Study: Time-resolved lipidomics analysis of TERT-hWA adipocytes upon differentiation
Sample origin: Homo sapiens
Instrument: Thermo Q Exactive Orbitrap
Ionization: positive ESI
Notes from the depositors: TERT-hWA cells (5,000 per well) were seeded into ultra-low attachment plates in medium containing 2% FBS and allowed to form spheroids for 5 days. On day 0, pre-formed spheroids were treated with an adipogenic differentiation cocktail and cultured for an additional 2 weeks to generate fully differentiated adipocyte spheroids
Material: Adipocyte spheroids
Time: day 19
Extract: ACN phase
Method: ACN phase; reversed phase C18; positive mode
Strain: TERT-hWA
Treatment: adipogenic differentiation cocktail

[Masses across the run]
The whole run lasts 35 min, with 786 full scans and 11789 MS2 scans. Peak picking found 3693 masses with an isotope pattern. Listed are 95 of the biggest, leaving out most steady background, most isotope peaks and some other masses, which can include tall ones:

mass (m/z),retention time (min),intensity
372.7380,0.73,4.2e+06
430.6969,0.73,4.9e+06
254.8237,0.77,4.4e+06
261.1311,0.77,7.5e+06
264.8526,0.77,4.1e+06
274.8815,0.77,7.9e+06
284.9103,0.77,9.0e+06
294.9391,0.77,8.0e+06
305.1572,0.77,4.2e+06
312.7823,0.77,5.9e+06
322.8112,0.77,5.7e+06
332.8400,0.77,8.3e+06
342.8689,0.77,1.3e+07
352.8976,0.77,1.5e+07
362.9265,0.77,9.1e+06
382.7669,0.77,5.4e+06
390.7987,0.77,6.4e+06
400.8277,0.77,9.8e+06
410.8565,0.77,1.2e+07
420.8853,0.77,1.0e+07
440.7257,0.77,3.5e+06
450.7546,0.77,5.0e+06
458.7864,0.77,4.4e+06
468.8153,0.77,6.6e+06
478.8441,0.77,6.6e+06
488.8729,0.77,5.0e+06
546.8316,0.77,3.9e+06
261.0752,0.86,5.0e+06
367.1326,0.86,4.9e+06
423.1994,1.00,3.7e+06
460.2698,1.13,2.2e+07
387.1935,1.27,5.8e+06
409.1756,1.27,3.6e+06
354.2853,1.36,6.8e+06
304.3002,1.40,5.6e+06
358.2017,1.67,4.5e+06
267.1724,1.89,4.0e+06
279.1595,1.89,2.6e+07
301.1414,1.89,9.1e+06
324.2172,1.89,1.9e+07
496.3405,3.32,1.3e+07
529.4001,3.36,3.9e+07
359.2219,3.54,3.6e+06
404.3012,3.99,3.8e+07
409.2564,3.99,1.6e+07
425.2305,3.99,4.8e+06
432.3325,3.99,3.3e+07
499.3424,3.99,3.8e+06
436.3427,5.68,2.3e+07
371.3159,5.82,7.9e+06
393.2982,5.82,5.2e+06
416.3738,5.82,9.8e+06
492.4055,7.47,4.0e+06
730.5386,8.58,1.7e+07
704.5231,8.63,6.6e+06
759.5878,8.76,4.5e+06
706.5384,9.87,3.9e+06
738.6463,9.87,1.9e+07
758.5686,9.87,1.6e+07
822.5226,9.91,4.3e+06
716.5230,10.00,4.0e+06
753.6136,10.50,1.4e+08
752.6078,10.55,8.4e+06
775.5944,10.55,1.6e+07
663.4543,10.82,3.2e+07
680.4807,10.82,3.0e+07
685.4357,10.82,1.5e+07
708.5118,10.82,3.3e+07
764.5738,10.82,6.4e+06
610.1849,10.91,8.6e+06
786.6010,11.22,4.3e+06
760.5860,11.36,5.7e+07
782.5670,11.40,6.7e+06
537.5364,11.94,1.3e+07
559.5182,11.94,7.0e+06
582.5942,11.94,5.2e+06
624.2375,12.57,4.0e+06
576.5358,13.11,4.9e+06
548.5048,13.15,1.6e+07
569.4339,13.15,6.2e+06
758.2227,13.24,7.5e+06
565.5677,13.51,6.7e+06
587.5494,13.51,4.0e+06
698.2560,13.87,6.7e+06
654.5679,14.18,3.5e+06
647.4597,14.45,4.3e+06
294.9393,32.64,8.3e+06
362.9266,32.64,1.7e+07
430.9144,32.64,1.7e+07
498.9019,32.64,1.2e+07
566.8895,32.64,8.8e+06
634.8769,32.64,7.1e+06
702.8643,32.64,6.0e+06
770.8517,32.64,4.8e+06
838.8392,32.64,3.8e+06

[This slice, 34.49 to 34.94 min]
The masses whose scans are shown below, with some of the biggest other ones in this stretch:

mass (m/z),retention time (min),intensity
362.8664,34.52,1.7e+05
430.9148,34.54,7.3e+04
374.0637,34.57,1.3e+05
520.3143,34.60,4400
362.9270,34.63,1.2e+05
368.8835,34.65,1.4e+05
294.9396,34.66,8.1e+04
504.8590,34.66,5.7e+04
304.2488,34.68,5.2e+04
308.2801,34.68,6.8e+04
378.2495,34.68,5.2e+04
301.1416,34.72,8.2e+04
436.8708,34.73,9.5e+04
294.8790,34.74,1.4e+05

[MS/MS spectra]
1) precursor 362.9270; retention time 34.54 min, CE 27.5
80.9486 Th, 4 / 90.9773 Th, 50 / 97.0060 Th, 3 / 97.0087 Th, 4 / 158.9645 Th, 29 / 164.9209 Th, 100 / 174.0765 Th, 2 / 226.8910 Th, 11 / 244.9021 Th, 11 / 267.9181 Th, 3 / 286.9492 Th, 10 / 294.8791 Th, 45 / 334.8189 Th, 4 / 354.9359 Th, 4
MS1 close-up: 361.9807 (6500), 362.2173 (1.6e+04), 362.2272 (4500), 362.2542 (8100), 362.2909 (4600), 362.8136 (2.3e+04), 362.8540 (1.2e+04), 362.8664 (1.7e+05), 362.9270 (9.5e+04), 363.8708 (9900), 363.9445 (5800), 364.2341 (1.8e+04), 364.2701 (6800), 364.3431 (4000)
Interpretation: Likely salt cluster ion. The spectrum may be mixed.

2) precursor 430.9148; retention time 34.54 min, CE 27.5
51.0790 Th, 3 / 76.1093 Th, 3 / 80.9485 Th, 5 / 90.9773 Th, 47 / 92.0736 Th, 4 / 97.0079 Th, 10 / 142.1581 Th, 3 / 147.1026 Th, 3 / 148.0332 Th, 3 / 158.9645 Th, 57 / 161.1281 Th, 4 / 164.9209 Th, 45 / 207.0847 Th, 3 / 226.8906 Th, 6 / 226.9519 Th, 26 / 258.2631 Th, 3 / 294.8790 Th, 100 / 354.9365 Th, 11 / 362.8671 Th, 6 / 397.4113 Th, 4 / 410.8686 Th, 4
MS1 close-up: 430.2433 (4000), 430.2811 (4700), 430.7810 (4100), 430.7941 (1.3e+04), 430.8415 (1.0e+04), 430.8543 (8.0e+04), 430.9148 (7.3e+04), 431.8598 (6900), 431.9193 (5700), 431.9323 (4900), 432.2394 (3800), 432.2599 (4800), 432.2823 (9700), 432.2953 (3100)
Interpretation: Likely salt cluster ion. The spectrum may be mixed.

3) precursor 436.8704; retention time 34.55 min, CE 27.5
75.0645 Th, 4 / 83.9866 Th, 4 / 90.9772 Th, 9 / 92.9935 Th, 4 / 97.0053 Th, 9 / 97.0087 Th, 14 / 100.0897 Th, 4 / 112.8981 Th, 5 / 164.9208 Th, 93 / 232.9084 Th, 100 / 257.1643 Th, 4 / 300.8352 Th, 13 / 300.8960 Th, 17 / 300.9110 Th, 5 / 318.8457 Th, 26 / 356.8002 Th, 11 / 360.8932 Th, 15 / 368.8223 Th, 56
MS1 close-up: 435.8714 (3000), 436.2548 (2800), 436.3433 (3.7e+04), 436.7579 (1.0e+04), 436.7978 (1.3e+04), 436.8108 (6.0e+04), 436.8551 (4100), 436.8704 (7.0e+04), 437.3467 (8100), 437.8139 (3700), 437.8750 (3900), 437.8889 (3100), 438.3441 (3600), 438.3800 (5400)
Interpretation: Likely inorganic or metal-containing ion. The spectrum may be mixed.

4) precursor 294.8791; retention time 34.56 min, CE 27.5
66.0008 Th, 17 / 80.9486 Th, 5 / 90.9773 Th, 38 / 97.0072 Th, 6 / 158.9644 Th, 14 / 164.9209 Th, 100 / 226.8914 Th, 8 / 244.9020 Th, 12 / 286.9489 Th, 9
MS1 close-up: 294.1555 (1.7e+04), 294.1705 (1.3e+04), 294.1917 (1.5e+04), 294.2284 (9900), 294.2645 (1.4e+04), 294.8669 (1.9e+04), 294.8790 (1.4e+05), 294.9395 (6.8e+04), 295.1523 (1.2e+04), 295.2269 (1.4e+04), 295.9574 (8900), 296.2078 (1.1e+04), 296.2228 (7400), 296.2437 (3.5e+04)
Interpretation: Likely inorganic or metal-containing ion.

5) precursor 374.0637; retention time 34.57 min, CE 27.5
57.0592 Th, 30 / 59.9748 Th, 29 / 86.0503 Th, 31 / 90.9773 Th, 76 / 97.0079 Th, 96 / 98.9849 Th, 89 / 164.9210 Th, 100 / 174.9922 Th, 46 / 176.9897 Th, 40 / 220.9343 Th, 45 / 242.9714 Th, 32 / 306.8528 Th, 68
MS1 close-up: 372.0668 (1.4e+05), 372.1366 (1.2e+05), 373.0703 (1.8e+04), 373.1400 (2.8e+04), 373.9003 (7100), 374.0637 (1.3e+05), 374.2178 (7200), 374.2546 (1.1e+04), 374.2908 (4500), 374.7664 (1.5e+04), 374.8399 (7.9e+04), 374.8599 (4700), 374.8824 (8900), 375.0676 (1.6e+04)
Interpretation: Likely inorganic or metal-containing ion.

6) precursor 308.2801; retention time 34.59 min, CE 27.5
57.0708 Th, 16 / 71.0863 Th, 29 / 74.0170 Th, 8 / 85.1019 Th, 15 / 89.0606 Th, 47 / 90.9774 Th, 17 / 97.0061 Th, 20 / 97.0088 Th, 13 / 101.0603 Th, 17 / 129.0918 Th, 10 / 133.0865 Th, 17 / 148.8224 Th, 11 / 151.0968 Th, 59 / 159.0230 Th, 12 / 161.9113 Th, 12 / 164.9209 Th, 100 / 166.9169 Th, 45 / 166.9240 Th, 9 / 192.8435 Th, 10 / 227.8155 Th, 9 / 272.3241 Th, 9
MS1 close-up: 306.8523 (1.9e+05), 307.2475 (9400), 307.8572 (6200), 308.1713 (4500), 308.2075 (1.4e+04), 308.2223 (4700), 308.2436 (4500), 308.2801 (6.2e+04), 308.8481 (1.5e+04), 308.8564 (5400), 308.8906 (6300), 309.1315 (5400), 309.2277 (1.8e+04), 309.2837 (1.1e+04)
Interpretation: Likely formula C16H34O4 ([M+NH4]+, ion C16H38NO4+). Much of the strong signal is not assigned to this ion.

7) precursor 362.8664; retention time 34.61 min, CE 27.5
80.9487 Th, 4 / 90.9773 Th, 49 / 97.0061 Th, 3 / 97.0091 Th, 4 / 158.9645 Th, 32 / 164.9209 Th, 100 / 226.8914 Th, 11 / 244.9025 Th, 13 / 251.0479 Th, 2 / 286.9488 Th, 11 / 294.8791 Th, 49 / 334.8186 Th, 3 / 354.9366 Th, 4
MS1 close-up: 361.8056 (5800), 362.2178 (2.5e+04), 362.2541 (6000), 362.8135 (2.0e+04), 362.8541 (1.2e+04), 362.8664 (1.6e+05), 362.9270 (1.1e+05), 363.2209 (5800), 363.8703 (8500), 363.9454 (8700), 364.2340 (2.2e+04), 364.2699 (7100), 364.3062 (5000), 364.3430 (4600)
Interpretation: Likely inorganic or metal-containing ion.

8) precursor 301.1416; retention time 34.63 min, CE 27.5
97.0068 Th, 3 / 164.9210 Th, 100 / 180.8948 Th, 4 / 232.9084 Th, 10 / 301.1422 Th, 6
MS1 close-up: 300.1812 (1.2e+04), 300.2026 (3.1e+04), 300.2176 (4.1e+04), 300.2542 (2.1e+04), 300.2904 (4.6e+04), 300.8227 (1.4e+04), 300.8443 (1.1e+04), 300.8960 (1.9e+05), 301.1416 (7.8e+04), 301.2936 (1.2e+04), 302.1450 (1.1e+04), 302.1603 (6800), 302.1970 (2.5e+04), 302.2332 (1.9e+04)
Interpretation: Composition C16H22NaO4+; not identified further. Another ion of the same compound would help confirm this. Much of the strong signal is not assigned to this ion. The spectrum may be mixed.

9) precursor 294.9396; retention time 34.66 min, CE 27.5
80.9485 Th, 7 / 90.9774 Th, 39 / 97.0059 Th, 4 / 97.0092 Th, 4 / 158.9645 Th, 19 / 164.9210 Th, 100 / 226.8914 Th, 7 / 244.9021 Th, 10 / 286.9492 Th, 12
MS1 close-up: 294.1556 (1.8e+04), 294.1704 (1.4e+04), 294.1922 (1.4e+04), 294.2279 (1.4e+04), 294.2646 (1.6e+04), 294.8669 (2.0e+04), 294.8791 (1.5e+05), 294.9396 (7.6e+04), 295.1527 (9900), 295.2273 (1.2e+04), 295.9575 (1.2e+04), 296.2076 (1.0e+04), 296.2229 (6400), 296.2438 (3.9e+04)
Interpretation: Likely salt cluster ion. This scan alone may not settle the call. The spectrum may be mixed.

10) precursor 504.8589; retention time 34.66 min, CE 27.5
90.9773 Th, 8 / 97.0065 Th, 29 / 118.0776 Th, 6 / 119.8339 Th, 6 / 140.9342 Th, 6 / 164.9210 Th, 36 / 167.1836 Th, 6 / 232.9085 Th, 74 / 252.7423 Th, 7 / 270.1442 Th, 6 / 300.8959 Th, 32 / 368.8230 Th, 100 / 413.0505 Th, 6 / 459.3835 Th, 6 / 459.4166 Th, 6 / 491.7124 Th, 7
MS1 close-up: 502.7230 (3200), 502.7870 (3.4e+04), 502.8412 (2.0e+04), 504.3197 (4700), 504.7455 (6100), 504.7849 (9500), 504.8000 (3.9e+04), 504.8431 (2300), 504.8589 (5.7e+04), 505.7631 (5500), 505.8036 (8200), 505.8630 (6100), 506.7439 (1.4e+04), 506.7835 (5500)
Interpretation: Likely inorganic or metal-containing ion. This scan alone may not settle the call. The spectrum may be mixed.

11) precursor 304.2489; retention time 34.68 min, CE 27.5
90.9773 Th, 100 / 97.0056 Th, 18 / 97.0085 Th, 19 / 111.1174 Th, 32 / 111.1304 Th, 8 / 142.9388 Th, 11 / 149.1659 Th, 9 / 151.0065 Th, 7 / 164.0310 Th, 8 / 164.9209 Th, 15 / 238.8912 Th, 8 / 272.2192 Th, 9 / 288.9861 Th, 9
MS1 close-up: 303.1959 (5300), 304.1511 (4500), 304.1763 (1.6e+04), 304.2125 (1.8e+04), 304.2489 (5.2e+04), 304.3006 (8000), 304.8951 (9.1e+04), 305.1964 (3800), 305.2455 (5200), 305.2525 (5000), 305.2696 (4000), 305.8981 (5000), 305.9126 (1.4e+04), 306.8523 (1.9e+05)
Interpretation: Best ion formula, uncertain: C16H34NO4+. This scan alone may not settle the call. Much of the strong signal is not assigned to this ion. The spectrum may be mixed.

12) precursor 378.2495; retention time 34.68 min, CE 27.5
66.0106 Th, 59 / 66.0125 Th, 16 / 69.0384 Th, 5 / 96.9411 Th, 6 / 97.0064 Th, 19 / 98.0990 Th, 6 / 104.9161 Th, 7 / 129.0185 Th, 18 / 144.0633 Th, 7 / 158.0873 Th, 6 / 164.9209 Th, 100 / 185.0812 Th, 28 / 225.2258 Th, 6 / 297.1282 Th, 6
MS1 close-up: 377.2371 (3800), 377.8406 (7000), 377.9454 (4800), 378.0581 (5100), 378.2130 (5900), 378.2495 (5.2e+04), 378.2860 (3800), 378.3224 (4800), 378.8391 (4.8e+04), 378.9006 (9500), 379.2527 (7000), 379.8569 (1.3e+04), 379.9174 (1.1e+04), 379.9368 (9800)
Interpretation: Best ion formula, uncertain: C18H36NO7+. This spectrum alone may not be enough to confirm it. Much of the strong signal is not assigned to this ion.

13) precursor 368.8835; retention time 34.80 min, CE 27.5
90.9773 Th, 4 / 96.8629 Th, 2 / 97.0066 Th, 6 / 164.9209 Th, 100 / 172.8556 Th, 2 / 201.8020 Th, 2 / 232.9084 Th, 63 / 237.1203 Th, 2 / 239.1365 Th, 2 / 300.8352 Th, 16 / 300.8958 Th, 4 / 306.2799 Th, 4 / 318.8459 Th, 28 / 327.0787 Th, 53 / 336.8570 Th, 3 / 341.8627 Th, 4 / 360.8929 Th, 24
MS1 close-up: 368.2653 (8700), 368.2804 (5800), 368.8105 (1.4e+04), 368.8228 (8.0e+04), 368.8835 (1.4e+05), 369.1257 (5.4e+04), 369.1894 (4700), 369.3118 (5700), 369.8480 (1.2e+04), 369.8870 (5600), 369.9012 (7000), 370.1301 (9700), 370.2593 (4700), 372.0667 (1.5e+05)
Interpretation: Likely inorganic or metal-containing ion. The spectrum may be mixed.

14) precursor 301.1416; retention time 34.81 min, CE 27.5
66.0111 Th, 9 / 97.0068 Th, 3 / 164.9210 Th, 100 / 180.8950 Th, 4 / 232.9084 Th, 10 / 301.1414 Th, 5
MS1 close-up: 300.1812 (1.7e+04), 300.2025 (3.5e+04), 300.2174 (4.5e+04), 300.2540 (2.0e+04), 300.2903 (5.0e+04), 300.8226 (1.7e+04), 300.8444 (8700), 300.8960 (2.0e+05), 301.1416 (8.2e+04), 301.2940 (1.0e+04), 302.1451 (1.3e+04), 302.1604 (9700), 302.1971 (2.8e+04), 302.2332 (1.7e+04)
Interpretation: Composition C16H22NaO4+; not identified further. Another ion of the same compound would help confirm this. Much of the strong signal is not assigned to this ion. The spectrum may be mixed.

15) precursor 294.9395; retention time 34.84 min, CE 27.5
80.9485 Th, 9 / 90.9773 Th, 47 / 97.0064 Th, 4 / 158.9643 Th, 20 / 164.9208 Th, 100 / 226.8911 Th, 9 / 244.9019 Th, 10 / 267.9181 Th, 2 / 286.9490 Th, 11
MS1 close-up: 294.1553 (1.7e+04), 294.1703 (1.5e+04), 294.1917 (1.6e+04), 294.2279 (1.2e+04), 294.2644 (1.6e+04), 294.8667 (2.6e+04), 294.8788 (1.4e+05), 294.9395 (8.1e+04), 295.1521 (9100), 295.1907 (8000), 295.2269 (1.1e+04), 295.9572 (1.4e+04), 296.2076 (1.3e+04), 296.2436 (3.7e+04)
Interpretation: Likely salt cluster ion. This scan alone may not settle the call. The spectrum may be mixed.

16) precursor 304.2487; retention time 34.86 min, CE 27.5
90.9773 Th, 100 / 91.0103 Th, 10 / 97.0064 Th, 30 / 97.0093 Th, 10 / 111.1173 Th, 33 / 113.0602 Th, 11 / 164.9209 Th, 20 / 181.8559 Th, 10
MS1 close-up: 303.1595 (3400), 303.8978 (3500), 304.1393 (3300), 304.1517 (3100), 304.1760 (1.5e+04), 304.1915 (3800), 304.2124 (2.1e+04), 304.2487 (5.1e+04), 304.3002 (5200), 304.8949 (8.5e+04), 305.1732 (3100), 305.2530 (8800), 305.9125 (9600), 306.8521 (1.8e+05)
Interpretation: Composition C16H34NO4+; not identified further. This scan alone may not settle the call. Much of the strong signal is not assigned to this ion. The spectrum may be mixed.

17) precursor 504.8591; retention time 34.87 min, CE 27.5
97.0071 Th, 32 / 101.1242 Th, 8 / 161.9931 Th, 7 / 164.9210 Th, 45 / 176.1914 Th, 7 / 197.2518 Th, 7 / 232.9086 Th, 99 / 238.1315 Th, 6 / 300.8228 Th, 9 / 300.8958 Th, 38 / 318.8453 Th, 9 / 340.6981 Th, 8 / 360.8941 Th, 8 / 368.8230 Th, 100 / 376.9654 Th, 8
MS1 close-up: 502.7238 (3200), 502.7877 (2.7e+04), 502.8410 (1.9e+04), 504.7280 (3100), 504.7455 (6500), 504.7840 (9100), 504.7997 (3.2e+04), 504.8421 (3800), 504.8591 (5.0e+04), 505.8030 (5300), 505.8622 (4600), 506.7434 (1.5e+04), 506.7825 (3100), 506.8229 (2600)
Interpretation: Likely inorganic or metal-containing ion. The spectrum may be mixed.

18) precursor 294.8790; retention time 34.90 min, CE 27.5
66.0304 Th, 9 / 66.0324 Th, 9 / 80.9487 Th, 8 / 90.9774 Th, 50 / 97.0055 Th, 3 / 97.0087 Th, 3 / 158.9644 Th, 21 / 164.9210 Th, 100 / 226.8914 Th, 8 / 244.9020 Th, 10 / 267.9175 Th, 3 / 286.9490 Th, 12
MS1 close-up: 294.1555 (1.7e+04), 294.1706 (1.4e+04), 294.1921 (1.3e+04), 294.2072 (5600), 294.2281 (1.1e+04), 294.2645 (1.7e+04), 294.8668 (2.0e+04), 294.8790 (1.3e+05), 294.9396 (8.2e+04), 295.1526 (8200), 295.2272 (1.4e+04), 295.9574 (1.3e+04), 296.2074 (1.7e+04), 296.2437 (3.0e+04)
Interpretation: Likely inorganic or metal-containing ion. The spectrum may be mixed.

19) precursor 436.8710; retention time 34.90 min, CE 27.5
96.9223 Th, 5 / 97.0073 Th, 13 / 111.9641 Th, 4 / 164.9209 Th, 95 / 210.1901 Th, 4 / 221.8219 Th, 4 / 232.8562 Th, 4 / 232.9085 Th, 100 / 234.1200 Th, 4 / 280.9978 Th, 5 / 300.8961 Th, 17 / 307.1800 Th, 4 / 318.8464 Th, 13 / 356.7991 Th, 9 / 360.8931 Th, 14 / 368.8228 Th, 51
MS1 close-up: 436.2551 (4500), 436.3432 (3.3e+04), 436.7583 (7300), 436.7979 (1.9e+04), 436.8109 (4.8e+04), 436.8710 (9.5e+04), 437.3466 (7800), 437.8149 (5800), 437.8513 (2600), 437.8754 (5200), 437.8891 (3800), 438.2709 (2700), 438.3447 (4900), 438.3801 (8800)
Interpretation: Likely inorganic or metal-containing ion.

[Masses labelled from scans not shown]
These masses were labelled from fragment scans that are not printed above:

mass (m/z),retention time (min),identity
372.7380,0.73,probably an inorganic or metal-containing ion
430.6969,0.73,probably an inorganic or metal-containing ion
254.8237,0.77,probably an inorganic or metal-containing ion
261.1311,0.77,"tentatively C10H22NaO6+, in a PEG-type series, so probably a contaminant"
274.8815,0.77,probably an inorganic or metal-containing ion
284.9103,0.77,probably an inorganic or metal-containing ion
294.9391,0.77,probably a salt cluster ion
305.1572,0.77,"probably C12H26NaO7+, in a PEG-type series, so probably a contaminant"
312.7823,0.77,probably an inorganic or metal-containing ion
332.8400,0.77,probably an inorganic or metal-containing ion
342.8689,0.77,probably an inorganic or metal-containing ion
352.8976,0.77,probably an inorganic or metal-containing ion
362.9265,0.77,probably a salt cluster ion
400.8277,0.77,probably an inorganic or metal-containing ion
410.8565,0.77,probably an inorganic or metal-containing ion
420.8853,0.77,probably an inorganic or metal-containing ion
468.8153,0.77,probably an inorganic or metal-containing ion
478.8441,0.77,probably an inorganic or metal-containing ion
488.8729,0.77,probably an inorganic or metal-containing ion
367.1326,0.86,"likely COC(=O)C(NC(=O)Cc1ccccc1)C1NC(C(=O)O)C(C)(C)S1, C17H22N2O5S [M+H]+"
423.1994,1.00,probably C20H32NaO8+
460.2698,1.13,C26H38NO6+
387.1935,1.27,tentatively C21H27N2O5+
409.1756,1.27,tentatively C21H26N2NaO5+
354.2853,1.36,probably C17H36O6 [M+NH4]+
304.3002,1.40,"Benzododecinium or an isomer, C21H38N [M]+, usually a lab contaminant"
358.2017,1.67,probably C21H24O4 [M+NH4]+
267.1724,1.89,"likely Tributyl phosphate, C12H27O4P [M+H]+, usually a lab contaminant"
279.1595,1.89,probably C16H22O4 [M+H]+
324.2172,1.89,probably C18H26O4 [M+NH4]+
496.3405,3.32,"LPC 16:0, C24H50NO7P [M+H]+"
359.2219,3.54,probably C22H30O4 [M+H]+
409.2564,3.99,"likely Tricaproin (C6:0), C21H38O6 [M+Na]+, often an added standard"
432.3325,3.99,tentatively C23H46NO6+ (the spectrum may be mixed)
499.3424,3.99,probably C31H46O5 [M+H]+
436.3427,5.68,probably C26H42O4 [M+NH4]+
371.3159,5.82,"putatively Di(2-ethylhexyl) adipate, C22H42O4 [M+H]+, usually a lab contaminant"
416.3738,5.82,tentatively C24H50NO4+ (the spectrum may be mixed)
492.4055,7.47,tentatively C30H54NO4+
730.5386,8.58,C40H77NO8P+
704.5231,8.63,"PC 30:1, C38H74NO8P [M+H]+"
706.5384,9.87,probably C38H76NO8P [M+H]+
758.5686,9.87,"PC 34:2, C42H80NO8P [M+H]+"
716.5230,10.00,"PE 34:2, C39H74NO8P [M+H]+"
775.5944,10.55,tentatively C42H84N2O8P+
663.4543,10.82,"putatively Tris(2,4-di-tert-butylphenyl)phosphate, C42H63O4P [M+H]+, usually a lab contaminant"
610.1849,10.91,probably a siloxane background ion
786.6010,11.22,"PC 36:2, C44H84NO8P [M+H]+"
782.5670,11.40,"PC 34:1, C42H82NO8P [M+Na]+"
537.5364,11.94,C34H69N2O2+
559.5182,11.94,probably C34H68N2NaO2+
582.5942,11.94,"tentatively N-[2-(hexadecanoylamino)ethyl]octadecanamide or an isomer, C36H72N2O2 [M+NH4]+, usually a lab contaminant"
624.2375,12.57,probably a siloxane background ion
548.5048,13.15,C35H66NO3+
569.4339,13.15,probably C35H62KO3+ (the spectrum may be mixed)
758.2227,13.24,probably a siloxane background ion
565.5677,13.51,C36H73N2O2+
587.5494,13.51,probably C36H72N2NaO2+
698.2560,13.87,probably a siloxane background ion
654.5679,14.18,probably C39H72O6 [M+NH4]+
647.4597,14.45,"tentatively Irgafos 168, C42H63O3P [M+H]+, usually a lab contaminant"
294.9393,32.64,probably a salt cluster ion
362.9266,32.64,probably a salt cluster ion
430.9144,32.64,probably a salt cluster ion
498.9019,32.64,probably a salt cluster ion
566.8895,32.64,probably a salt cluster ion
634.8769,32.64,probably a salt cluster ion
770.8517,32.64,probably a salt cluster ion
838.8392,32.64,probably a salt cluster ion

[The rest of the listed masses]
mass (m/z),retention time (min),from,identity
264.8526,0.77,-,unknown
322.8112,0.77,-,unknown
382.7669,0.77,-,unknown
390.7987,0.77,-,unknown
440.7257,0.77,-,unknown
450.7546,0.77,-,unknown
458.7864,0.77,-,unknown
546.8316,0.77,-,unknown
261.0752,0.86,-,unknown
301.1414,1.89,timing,probably [M+Na]+ of the molecule that gives 279.1595 (C16H22O4)
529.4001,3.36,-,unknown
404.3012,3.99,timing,"probably [M+NH4]+ of the molecule that gives 409.2564 (likely Tricaproin (C6:0)), often an added standard"
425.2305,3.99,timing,"probably [M+K]+ of the molecule that gives 409.2564 (likely Tricaproin (C6:0)), often an added standard"
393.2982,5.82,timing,"probably [M+Na]+ of the molecule that gives 371.3159 (putatively Di(2-ethylhexyl) adipate), usually a lab contaminant"
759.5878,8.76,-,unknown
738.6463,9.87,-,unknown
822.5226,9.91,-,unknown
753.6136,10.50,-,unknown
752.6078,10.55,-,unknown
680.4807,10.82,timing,"probably [M+NH4]+ of the molecule that gives 663.4543 (putatively Tris(2,4-di-tert-butylphenyl)phosphate), usually a lab contaminant"
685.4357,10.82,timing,"probably [M+Na]+ of the molecule that gives 663.4543 (putatively Tris(2,4-di-tert-butylphenyl)phosphate), usually a lab contaminant"
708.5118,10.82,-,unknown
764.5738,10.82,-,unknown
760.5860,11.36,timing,probably [M+H]+ of the molecule that gives 782.5670 (PC 34:1)
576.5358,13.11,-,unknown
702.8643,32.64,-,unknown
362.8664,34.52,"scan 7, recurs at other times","probably an inorganic or metal-containing ion (perhaps background, or a peak's tail)"
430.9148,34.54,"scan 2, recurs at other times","probably a salt cluster ion (perhaps background, or a peak's tail)"
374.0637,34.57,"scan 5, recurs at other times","probably an inorganic or metal-containing ion (perhaps background, or a peak's tail)"
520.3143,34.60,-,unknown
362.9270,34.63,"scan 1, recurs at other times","probably a salt cluster ion (perhaps background, or a peak's tail)"
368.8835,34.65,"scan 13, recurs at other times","probably an inorganic or metal-containing ion (perhaps background, or a peak's tail)"
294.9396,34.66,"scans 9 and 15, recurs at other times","probably a salt cluster ion (perhaps background, or a peak's tail)"
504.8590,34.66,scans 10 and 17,probably an inorganic or metal-containing ion
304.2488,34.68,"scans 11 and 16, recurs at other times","tentatively C16H34NO4+ (the spectrum may be mixed) (perhaps background, or a peak's tail)"
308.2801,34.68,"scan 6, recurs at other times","probably C16H34O4 [M+NH4]+ (the spectrum may be mixed) (perhaps background, or a peak's tail)"
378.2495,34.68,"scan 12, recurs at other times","tentatively C18H36NO7+ (the spectrum may be mixed) (perhaps background, or a peak's tail)"
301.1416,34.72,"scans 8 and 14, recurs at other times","probably C16H22NaO4+ (the spectrum may be mixed) (perhaps background, or a peak's tail)"
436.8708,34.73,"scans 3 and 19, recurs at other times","probably an inorganic or metal-containing ion (perhaps background, or a peak's tail)"
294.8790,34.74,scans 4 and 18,probably an inorganic or metal-containing ion

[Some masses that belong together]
- At 1.89 min, 2 masses probably come from one molecule, C16H22O4: 279.1595 [M+H]+ and 301.1414 [M+Na]+.
- At 3.99 min, 3 masses probably come from one molecule, likely Tricaproin (C6:0) (C21H38O6), often an added standard: 409.2564 [M+Na]+, 404.3012 [M+NH4]+ and 425.2305 [M+K]+.
- At 5.82 min, 2 masses probably come from one molecule, putatively Di(2-ethylhexyl) adipate (C22H42O4), usually a lab contaminant: 371.3159 [M+H]+ and 393.2982 [M+Na]+.
- At 10.82 min, 3 masses probably come from one molecule, putatively Tris(2,4-di-tert-butylphenyl)phosphate (C42H63O4P), usually a lab contaminant: 663.4543 [M+H]+, 685.4357 [M+Na]+ and 680.4807 [M+NH4]+.
- At 11.40 min, 2 masses probably come from one molecule, PC 34:1 (C42H82NO8P): 782.5670 [M+Na]+ and 760.5860 [M+H]+.